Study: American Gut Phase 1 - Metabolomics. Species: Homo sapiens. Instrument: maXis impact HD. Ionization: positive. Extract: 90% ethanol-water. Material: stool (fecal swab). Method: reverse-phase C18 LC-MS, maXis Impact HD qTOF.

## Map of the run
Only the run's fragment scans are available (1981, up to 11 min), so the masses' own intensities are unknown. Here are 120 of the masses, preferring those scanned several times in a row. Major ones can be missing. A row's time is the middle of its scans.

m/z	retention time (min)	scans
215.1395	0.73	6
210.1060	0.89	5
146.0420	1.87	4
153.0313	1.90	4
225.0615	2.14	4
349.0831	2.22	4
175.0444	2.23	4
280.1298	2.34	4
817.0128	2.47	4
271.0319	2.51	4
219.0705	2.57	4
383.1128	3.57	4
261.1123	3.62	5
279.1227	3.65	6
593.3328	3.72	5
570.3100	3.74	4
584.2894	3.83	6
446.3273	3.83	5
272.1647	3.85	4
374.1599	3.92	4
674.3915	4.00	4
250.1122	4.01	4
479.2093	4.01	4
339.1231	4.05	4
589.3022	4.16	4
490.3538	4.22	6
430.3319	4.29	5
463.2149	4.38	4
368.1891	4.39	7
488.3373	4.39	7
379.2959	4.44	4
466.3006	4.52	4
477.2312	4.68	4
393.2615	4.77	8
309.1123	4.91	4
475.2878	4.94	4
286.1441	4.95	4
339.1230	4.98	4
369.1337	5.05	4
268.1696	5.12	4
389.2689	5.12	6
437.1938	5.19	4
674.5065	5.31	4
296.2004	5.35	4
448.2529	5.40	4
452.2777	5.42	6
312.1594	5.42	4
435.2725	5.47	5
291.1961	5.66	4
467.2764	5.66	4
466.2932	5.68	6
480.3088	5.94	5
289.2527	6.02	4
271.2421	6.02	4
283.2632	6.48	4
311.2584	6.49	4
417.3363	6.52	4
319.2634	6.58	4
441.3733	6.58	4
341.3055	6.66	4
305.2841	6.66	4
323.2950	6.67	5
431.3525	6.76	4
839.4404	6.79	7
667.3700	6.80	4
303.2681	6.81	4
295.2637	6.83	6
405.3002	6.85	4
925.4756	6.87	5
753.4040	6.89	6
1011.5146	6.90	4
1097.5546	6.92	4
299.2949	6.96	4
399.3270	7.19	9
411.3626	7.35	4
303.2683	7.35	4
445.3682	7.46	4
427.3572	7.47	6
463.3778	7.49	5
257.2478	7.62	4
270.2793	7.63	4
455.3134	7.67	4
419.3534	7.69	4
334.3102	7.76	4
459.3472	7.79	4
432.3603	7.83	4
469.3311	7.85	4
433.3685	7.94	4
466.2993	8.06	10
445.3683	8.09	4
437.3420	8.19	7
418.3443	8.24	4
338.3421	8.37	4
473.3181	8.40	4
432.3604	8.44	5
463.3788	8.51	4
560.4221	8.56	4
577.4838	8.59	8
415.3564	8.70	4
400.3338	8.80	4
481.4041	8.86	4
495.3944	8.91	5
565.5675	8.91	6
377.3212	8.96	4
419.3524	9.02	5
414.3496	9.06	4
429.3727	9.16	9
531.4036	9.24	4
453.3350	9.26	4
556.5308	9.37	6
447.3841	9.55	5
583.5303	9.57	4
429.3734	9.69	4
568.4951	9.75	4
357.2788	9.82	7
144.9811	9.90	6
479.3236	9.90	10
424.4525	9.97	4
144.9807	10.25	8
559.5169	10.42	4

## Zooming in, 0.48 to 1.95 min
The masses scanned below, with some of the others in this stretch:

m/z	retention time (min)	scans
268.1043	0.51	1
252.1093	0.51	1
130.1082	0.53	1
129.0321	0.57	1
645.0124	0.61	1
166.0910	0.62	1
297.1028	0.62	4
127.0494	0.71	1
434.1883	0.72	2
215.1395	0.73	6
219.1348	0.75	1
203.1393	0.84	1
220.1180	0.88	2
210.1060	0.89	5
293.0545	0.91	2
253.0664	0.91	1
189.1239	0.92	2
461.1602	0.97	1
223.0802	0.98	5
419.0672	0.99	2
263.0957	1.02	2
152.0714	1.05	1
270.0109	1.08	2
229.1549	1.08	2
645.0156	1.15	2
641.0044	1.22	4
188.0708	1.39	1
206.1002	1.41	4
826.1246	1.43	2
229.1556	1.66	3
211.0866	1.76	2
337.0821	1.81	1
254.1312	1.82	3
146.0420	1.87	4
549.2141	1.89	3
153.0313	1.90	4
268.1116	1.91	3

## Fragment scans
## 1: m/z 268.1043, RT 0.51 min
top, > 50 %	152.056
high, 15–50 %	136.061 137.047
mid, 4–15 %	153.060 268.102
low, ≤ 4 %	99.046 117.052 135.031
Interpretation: Ion C10H14N5O4+, likely [M+H]+ of C10H13N5O4; structure open. (p = 0.97).
Possible structures for C10H13N5O4 [M+H]+ (probability): 2'-Deoxyguanosine, N=c1nc(O)c2ncn(C3CC(O)C(CO)O3)c2[nH]1, p=0.14 | other, p=0.86
Peak assignments: 136.061: C5H6N5+ (loss of C5H8O4) | 137.047: C5H5N4O+ (loss of C5H9NO3) | 152.056: C5H6N5O+ (loss of C5H8O3) | 268.102: precursor

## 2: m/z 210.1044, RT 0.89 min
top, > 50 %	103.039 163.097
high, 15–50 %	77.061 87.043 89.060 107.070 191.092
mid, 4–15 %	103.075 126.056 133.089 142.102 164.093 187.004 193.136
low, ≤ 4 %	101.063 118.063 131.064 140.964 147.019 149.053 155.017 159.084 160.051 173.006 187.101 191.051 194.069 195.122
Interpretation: No formula scored well. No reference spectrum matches.

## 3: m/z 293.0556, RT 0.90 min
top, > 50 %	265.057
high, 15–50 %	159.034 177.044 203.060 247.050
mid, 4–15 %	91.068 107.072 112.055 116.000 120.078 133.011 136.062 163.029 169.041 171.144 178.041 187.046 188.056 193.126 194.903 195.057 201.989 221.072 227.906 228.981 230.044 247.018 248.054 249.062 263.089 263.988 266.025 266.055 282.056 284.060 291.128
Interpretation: Ion formula probably C16H9N2O4+.

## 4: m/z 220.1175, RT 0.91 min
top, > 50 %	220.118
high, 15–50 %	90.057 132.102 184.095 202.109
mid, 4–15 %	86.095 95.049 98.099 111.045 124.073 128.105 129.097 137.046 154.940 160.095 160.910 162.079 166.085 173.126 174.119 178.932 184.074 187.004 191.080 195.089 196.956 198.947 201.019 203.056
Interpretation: Neutral losses: 3 H2O to 166.085. No formula scored well. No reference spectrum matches.

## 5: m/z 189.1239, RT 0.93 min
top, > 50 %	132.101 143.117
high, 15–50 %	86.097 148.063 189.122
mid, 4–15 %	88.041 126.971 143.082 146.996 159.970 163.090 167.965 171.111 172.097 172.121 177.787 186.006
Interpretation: Ion formula C8H17N2O3+; adduct and structure open. This scan alone may not settle the call.

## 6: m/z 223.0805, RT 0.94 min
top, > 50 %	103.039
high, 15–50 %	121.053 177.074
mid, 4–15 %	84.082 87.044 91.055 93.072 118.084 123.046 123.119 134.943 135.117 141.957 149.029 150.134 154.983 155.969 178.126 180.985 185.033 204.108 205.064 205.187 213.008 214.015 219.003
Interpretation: Ion formula probably C8H15O7+. (p = 0.58).
Peak assignments: 87.044: C4H7O2+ (loss of C4H8O5) | 91.055: C7H7+ | 103.039: C4H7O3+ (loss of C4H8O4)

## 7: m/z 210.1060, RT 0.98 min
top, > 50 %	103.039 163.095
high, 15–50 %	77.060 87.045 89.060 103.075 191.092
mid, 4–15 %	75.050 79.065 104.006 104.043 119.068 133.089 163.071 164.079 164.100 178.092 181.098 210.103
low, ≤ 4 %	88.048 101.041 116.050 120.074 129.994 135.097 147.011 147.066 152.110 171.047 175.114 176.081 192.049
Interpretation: No formula scored well. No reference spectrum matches.

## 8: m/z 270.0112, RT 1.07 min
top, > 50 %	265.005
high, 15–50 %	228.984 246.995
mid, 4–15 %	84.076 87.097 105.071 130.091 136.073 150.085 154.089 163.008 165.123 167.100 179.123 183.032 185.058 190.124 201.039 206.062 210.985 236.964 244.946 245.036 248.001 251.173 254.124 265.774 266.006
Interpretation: No formula scored well. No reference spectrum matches.

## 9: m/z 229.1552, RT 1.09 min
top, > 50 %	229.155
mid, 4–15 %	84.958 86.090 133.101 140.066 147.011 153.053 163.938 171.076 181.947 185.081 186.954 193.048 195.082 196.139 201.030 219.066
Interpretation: Ion formula probably C11H21N2O3+. This scan alone may not settle the call.

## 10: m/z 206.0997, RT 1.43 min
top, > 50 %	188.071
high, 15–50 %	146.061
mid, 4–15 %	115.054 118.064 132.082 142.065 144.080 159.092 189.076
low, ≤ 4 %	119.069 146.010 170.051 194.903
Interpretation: Small ions: 115.054 C9H7+. No formula scored well. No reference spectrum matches.

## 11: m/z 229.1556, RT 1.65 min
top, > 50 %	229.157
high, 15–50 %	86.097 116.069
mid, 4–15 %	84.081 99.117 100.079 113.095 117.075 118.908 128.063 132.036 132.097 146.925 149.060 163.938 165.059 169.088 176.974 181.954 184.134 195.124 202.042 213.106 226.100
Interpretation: Neutral losses: CH3NO to 184.134. Small ions: 99.117 C7H15+, 86.097 C5H12N+, 84.081 C5H10N+. Commonly read as 86.097 (leucine or isoleucine immonium), 84.081 (lysine or pipecolate immonium), though other structures fit. No formula scored well. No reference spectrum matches.

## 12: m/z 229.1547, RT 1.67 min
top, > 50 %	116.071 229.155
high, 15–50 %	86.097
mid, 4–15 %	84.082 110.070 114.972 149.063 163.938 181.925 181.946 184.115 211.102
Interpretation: Ion C11H21N2O3+, likely [M+H]+ of C11H20N2O3; structure open. This scan alone may not settle the call. (p = 0.92).
Peak assignments: 86.097: C5H12N+ (loss of C6H9NO3) | 116.071: C5H10NO2+ (loss of C6H11NO) | 229.155: precursor

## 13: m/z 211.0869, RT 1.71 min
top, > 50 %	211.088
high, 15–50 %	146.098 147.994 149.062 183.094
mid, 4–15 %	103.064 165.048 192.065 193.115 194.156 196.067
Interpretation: Ion formula C13H11N2O+; adduct and structure open. This scan alone may not settle the call.

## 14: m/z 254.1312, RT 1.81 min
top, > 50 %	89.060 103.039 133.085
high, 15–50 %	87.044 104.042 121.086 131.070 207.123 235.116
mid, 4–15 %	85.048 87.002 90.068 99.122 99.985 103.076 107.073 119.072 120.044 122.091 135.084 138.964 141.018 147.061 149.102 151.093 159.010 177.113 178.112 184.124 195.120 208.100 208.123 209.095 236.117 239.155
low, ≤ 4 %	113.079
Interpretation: No formula scored well. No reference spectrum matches.

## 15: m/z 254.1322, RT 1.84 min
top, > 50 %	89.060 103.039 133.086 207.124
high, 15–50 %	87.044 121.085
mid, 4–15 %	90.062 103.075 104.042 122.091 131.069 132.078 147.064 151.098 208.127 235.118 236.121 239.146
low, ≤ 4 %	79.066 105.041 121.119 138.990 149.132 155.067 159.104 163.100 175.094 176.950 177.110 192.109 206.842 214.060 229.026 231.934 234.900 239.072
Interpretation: No formula scored well. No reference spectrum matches.

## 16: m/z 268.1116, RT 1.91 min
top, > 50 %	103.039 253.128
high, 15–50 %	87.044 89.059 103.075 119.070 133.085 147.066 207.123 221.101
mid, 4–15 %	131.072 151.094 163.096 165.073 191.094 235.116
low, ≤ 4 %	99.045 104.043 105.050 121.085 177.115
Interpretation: Small ions: 89.059 C4H9O2+, 87.044 C4H7O2+. Commonly read as 89.059 (polyethylene glycol unit), though other structures fit. No formula scored well. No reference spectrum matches.

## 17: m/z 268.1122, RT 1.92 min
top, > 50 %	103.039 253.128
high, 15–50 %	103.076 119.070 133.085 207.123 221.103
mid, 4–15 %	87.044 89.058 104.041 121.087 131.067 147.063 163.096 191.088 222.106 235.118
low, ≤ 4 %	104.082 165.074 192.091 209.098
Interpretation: Small ions: 87.044 C4H7O2+. No formula scored well. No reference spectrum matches.

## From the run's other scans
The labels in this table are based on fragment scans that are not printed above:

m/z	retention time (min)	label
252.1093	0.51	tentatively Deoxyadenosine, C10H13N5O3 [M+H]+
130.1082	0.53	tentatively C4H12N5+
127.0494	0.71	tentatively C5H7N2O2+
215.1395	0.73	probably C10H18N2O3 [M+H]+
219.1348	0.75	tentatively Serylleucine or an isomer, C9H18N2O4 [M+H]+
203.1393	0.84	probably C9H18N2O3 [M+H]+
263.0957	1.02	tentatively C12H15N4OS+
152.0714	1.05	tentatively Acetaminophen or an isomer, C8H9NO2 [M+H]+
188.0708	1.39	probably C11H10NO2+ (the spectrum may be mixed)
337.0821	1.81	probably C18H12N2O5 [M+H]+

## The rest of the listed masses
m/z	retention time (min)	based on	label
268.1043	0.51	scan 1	probably C10H13N5O4 [M+H]+
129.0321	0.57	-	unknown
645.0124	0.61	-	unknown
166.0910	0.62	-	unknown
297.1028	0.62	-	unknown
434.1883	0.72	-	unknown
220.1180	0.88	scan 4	unknown
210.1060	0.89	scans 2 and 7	unknown
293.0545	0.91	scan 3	tentatively C16H9N2O4+
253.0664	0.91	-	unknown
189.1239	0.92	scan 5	probably C8H17N2O3+
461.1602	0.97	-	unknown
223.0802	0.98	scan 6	tentatively C8H15O7+
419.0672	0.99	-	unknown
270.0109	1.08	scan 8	unknown
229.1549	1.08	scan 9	tentatively C11H21N2O3+
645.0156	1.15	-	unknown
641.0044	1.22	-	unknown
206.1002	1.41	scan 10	unknown
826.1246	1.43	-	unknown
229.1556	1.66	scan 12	probably C11H20N2O3 [M+H]+
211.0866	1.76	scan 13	probably C13H11N2O+
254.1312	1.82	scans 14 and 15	unknown
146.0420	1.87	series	likely an ethoxylated polymer, in a series with steps of C2H4O
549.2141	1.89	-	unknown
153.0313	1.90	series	likely an ethoxylated polymer, in a series with steps of C2H4O
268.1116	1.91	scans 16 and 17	unknown